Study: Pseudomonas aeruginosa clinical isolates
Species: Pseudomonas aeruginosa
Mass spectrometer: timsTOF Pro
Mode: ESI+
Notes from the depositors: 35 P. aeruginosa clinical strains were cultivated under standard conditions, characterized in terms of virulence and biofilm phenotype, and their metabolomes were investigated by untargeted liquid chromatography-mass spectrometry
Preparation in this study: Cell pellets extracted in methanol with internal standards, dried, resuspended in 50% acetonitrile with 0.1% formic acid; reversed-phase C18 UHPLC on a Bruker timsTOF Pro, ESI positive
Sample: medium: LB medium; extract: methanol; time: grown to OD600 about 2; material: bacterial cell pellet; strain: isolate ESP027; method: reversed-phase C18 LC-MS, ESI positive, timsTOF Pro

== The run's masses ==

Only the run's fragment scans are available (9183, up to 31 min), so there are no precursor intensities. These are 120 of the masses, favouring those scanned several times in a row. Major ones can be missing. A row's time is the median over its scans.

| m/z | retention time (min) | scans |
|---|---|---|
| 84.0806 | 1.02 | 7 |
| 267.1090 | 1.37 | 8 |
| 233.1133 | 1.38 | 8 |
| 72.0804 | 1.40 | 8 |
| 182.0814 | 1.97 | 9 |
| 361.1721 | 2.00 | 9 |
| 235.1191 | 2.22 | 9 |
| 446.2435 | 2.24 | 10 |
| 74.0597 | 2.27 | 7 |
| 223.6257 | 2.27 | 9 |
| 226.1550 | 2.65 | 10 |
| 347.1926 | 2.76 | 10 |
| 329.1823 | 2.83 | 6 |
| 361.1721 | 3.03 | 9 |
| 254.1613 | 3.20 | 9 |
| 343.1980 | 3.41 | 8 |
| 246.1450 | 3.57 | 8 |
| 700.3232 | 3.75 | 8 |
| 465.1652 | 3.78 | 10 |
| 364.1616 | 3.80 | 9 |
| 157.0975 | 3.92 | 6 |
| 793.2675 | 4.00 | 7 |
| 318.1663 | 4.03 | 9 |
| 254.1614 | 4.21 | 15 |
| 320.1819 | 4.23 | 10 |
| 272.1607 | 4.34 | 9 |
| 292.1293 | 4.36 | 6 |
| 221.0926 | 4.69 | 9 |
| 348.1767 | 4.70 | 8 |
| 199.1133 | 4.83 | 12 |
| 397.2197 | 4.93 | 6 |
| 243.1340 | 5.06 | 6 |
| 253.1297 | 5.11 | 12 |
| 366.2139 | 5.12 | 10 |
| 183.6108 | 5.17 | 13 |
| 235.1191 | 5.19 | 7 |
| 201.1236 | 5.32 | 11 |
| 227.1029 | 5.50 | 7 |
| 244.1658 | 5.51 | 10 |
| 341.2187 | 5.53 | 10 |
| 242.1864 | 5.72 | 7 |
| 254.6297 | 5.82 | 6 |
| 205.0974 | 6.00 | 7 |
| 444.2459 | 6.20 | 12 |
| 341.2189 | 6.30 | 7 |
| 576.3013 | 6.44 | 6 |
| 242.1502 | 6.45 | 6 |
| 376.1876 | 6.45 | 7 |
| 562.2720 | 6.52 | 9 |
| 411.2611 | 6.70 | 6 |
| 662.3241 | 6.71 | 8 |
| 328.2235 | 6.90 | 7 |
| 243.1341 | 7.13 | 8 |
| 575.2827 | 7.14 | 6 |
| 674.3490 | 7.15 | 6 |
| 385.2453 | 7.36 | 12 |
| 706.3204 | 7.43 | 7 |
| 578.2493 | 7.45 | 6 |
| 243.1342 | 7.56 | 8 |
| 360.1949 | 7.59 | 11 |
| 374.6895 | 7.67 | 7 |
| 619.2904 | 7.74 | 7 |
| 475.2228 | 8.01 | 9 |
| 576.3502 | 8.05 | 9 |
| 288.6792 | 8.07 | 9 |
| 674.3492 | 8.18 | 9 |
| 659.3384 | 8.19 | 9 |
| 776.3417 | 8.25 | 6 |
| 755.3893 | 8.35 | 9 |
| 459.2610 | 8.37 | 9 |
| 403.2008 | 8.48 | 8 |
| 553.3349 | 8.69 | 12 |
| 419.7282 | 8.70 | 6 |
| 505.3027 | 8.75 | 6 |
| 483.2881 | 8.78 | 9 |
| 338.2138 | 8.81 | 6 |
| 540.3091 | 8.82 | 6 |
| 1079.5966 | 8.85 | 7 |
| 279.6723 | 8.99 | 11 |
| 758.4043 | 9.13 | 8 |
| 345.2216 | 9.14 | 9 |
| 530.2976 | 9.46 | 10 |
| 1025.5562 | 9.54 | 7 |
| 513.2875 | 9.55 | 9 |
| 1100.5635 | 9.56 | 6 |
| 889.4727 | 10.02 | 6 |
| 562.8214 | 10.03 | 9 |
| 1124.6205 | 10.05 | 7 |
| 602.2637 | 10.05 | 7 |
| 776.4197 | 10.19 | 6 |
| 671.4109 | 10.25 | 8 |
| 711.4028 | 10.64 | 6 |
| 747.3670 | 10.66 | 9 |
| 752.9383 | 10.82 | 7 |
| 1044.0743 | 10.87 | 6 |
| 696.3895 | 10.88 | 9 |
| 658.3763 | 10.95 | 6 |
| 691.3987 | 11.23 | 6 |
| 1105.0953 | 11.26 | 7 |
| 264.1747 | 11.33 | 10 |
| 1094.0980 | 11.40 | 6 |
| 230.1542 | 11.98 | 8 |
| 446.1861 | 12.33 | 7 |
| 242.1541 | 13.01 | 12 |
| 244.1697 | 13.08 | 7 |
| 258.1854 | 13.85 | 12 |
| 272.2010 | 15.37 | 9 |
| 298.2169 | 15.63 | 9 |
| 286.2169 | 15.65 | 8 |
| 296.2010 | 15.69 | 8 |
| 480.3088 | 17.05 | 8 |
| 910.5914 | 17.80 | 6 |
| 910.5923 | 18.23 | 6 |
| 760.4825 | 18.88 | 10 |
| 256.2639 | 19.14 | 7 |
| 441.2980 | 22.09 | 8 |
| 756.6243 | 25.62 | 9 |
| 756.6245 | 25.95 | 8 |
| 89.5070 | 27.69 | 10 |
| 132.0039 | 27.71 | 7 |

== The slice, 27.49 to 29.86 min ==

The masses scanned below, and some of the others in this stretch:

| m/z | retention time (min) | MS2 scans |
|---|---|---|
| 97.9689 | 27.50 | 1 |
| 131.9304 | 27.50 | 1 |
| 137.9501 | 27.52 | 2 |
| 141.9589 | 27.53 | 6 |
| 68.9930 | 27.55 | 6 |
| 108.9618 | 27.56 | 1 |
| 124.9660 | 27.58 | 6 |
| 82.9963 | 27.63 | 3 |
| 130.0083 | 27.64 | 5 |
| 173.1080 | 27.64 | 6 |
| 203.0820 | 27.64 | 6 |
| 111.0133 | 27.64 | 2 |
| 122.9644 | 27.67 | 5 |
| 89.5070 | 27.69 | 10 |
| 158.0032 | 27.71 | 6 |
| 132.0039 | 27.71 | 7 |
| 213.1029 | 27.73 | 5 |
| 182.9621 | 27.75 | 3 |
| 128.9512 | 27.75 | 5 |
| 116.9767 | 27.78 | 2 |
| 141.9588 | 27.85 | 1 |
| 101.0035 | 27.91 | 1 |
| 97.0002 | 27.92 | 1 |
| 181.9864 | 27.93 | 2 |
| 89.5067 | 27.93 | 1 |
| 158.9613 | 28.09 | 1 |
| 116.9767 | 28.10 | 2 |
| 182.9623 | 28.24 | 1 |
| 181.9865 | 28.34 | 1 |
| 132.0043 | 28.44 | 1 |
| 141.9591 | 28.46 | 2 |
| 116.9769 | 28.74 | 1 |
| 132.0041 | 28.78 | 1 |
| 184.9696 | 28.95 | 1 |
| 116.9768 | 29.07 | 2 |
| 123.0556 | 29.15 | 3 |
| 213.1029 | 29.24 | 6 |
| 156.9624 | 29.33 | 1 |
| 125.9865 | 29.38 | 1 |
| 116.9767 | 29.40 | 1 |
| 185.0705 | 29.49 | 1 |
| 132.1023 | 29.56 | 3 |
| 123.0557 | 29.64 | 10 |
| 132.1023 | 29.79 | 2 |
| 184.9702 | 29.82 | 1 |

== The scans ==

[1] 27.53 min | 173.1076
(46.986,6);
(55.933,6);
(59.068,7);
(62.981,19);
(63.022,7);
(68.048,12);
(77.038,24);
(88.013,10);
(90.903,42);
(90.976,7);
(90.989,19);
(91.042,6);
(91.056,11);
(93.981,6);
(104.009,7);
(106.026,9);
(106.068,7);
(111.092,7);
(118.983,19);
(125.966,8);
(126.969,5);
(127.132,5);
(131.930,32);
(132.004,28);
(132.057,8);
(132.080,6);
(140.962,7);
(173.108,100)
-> Best ion formula, uncertain: C11H13N2+. This scan alone may not settle the call. Much of the strong signal is not assigned to this ion.

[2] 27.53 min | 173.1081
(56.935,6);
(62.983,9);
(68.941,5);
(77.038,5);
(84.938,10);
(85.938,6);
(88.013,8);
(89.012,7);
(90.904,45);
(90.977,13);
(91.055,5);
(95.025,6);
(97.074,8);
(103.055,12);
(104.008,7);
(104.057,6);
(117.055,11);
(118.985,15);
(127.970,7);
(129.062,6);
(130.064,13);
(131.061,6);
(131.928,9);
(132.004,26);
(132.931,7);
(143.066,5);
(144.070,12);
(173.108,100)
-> Best ion formula, uncertain: C11H13N2+. This scan alone may not settle the call. Much of the strong signal is not assigned to this ion.

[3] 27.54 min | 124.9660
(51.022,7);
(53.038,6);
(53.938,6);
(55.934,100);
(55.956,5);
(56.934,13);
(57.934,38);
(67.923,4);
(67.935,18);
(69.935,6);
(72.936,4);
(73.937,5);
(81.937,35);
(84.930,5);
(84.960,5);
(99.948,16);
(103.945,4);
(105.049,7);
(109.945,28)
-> Likely inorganic or metal-containing ion.

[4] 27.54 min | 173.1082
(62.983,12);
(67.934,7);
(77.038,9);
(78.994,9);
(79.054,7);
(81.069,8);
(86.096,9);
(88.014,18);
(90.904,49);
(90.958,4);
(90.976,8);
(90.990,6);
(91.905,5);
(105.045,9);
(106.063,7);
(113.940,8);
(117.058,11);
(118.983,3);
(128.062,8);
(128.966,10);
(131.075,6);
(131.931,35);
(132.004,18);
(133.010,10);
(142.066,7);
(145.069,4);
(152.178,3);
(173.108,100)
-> Best ion formula, uncertain: C11H13N2+. This scan alone may not settle the call. Much of the strong signal is not assigned to this ion.

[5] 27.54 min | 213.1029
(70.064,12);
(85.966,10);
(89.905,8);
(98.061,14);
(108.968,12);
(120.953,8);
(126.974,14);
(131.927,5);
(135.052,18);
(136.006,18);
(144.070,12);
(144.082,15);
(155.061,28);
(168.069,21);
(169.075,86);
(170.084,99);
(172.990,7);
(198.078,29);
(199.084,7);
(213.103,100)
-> Ion formula C13H13N2O+; adduct and structure open. This scan alone may not settle the call.

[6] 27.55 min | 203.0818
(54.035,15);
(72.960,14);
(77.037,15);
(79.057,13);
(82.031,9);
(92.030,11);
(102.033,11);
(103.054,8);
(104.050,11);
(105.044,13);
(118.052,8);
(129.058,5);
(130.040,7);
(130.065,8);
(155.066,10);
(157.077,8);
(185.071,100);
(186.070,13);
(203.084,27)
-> [M+H]+ of C11H10N2O2, probably Vasicinone, O=c1c2ccccc2nc2n1CCC2O. Likely class: Diazanaphthalenes. This scan alone may not settle the call.
Assigned peaks: 54.035: C3H4N+; 103.054: C8H7+; 104.050: C7H6N+ (C4H5NO2 lost); 130.065: C9H8N+ (C2H3NO2 lost); 157.077: C10H9N2+ (CH2O2 lost); 185.071: C11H9N2O+ (H2O lost); 203.084: C11H11N2O2+ precursor
Ranked candidates for C11H10N2O2 [M+H]+: Vasicinone, O=c1c2ccccc2nc2n1CCC2O (0.83); other (0.17)

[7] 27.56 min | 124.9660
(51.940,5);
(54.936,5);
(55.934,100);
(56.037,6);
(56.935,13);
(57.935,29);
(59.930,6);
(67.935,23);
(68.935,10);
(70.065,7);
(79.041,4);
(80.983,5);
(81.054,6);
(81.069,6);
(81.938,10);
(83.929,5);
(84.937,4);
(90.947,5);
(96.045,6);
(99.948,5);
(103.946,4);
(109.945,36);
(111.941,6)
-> Likely inorganic or metal-containing ion.

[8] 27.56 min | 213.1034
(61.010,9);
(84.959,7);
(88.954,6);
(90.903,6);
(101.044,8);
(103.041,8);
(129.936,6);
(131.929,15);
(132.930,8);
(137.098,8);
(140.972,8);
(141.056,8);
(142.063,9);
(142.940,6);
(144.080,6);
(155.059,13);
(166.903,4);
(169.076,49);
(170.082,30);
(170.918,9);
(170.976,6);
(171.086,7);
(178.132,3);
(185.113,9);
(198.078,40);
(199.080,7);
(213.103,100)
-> Ion formula C13H13N2O+; adduct and structure open. This scan alone may not settle the call.

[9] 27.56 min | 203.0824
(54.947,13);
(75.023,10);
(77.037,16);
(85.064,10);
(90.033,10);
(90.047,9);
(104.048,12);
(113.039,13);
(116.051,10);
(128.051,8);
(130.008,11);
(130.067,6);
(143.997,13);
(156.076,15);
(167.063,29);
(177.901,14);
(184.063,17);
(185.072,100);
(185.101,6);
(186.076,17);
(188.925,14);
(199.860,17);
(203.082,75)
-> [M+H]+ of C11H10N2O2, probably Vasicinone, O=c1c2ccccc2nc2n1CCC2O.

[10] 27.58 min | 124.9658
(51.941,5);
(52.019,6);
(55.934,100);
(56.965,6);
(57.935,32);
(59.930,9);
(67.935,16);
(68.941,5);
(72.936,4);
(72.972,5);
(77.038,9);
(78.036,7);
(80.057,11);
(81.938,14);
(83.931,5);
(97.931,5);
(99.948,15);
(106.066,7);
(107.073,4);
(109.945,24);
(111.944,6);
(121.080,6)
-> Likely inorganic or metal-containing ion.

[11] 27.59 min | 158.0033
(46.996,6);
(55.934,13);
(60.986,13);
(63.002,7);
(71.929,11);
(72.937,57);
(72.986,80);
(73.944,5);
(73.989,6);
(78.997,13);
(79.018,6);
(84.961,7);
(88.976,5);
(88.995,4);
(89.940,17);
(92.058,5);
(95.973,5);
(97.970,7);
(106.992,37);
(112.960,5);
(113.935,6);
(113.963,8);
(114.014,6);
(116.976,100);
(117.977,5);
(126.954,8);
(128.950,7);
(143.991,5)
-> Likely inorganic or metal-containing ion.

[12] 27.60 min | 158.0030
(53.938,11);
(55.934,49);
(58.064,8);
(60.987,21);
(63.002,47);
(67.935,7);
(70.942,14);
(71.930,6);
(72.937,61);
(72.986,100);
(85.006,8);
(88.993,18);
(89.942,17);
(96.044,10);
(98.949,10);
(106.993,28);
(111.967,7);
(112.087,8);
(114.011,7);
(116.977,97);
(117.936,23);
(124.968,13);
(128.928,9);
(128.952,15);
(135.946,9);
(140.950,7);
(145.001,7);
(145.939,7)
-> Likely inorganic or metal-containing ion.

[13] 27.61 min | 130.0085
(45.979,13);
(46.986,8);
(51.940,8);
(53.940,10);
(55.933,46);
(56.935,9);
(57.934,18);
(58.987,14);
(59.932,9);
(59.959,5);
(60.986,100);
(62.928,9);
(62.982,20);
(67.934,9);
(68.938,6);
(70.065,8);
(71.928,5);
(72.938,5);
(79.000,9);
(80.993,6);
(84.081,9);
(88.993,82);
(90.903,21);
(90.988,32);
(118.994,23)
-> Likely inorganic or metal-containing ion. This scan alone may not settle the call.

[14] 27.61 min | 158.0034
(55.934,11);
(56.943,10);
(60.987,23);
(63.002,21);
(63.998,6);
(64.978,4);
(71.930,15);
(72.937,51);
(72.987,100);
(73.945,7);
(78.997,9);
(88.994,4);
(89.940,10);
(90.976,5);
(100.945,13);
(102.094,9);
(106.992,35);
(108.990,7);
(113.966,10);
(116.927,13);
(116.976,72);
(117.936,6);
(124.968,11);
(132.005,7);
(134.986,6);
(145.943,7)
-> Likely inorganic or metal-containing ion.

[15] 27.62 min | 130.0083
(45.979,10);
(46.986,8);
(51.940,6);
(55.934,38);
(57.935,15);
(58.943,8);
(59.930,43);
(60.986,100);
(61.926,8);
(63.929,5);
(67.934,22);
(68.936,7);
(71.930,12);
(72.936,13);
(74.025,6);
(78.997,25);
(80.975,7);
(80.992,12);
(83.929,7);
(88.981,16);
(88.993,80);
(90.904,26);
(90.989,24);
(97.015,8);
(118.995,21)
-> Likely inorganic or metal-containing ion. This scan alone may not settle the call.

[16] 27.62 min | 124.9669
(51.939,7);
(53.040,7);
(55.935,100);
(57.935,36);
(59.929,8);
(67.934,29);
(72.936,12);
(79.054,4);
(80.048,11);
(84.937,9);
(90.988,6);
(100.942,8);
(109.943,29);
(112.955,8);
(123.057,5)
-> Likely inorganic or metal-containing ion.

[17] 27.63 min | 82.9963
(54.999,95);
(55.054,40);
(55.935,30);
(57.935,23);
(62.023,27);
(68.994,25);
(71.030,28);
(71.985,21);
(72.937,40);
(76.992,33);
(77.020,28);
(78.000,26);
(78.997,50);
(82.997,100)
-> Likely inorganic or metal-containing ion. This scan alone may not settle the call.

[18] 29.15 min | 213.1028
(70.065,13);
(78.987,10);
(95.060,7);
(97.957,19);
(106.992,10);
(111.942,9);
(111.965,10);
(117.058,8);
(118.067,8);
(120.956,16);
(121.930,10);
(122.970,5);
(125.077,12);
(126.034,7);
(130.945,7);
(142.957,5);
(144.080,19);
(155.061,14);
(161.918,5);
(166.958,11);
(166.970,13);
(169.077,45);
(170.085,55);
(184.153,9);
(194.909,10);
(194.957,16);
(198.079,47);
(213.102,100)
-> Ion C13H13N2O+, likely [M+H]+ of C13H12N2O; structure open.
Assigned peaks: 70.065: C4H8N+; 95.060: C5H7N2+; 117.058: C8H7N+•; 144.080: C10H10N+ (C3H3NO lost); 155.061: C10H7N2+ (C3H6O lost); 169.077: C11H9N2+ (C2H4O lost); 170.085: C11H10N2+•; 198.079: C12H10N2O+•; 213.102: C13H13N2O+ precursor
Ranked candidates for C13H12N2O [M+H]+: Harmine, COc1ccc2c(c1)[nH]c1c(C)nccc12 (0.26); 6-Methoxyharman, COc1ccc2[nH]c3c(C)nccc3c2c1 (0.07); other (0.67)

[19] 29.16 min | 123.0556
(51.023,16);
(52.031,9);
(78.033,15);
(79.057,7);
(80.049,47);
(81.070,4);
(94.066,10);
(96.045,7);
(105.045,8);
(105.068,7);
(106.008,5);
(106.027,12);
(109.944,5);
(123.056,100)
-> Ion C6H7N2O+, likely [M+H]+ of C6H6N2O; structure open. Likely class: Pyridines and derivatives.
Assigned peaks: 51.023: C4H3+ (C2H4N2O lost); 78.033: C5H4N+ (CH3NO lost); 80.049: C5H6N+ (HNCO lost); 96.045: C5H6NO+ (HCN lost); 105.045: C6H5N2+ (H2O lost); 123.056: C6H7N2O+ precursor
Ranked candidates for C6H6N2O [M+H]+: Nicotinamide, NC(=O)c1cccnc1 (0.39); Isonicotinamide, NC(=O)c1ccncc1 (0.05); other (0.56)

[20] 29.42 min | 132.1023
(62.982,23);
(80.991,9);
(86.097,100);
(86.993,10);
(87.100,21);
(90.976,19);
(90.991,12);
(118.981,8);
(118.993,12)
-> Ion C6H14NO2+, likely [M+H]+ of C6H13NO2; structure open. Likely class: Carboxylic acids and derivatives.
Assigned peaks: 86.097: C5H12N+ (CH2O2 lost)
Ranked candidates for C6H13NO2 [M+H]+: Leucine, CC(C)CC(N)C(=O)O (0.19); Isoleucine, CCC(C)C(N)C(=O)O (0.04); other (0.77)

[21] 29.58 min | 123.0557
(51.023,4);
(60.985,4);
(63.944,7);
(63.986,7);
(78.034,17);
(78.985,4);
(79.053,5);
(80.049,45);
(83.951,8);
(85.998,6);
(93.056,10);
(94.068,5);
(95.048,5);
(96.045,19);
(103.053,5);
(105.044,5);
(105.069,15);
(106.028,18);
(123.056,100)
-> Ion C6H7N2O+, likely [M+H]+ of C6H6N2O; structure open. Likely class: Pyridines and derivatives.
Assigned peaks: 51.023: C4H3+ (C2H4N2O lost); 78.034: C5H4N+ (CH3NO lost); 80.049: C5H6N+ (HNCO lost); 96.045: C5H6NO+ (HCN lost); 105.044: C6H5N2+ (H2O lost); 106.028: C6H4NO+ (NH3 lost); 123.056: C6H7N2O+ precursor
Ranked candidates for C6H6N2O [M+H]+: Nicotinamide, NC(=O)c1cccnc1 (0.39); Isonicotinamide, NC(=O)c1ccncc1 (0.04); other (0.57)

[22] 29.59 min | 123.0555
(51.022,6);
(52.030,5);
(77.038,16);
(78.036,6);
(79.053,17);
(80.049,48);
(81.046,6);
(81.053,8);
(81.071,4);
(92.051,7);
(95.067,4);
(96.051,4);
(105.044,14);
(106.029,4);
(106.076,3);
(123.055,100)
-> Ion C6H7N2O+, likely [M+H]+ of C6H6N2O; structure open.
Assigned peaks: 80.049: C5H6N+ (HNCO lost); 81.046: C4H5N2+ (C2H2O lost); 105.044: C6H5N2+ (H2O lost); 106.029: C6H4NO+ (NH3 lost); 123.055: C6H7N2O+ precursor
Ranked candidates for C6H6N2O [M+H]+: Isonicotinamide, NC(=O)c1ccncc1 (0.19); 4H-pyrrolo[1,2-e][1,2,5]oxadiazine, C1=NOc2cccn2C1 (0.06); Nicotinamide, NC(=O)c1cccnc1 (0.05); other (0.70)

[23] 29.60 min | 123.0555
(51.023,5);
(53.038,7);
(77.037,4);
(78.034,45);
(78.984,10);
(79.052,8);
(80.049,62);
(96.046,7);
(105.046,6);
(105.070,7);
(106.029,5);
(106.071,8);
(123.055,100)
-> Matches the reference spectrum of Nicotinamide. Formula C6H6N2O, ion [M+H]+, structure NC(=O)c1cccnc1. Isomers are not excluded. Compound class: Organoheterocyclic compounds > Pyridines and derivatives.
Assigned peaks: 51.023: C4H3+ (C2H4N2O lost); 53.038: C4H5+ (C2H2N2O lost); 78.034: C5H4N+ (CH3NO lost); 80.049: C5H6N+ (HNCO lost); 105.046: C6H5N2+ (H2O lost); 106.029: C6H4NO+ (NH3 lost); 123.055: C6H7N2O+ precursor

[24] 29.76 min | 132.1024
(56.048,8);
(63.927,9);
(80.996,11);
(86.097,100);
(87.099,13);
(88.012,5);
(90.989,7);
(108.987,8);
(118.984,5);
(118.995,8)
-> Ion formula C6H14NO2+; adduct and structure open. Likely class: Carboxylic acids and derivatives. May be an in-source fragment.
Assigned peaks: 86.097: C5H12N+ (CH2O2 lost)

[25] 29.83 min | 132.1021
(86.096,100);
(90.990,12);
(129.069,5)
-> Ion formula C6H14NO2+; adduct and structure open. Likely class: Carboxylic acids and derivatives. May be an in-source fragment.
Assigned peaks: 86.096: C5H12N+ (CH2O2 lost)

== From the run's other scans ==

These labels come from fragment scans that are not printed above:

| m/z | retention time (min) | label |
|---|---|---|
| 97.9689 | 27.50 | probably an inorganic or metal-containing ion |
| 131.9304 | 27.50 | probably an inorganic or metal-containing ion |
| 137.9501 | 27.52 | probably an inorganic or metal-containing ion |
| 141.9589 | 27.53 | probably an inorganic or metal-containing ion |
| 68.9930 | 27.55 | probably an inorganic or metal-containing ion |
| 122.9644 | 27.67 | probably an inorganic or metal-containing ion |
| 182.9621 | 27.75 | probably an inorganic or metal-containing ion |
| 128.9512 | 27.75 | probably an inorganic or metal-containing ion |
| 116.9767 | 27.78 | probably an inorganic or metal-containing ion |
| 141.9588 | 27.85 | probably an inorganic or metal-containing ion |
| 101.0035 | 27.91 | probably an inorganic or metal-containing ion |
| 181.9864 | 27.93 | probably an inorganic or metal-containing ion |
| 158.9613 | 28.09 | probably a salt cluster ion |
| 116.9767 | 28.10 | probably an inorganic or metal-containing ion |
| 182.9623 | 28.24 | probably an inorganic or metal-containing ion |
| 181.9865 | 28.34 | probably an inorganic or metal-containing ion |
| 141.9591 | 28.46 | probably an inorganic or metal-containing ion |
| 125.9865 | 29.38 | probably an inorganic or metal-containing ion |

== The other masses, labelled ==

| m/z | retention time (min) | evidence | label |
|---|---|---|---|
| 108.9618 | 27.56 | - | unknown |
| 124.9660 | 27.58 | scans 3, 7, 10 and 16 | probably an inorganic or metal-containing ion |
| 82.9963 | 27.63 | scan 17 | probably an inorganic or metal-containing ion |
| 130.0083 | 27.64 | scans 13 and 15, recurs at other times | probably an inorganic or metal-containing ion (perhaps background, or a peak's tail) |
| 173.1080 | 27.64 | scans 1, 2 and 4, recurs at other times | tentatively C11H13N2+ (the spectrum may be mixed) (perhaps background, or a peak's tail) |
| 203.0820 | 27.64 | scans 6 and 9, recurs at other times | likely Vasicinone, C11H10N2O2 [M+H]+ (perhaps background, or a peak's tail) |
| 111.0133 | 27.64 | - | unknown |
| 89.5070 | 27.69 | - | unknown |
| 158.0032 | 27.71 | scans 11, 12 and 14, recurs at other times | probably an inorganic or metal-containing ion (perhaps background, or a peak's tail) |
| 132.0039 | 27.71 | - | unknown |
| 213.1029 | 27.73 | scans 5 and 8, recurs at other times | probably C13H13N2O+ (perhaps background, or a peak's tail) |
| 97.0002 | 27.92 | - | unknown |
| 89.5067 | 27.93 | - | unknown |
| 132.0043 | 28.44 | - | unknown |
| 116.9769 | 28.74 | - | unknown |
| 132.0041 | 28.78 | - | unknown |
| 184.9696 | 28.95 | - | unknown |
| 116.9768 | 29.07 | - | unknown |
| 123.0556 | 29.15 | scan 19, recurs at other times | probably C6H6N2O [M+H]+ (perhaps background, or a peak's tail) |
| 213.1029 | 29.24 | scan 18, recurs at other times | probably C13H12N2O [M+H]+ (perhaps background, or a peak's tail) |
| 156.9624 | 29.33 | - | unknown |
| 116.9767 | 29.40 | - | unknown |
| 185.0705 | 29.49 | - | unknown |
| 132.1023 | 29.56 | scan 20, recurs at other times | probably C6H13NO2 [M+H]+ (perhaps background, or a peak's tail) |
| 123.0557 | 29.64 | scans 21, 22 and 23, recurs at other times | putatively Nicotinamide, C6H6N2O [M+H]+ (perhaps background, or a peak's tail) |
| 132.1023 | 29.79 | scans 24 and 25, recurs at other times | C6H14NO2+ (perhaps background, or a peak's tail) |
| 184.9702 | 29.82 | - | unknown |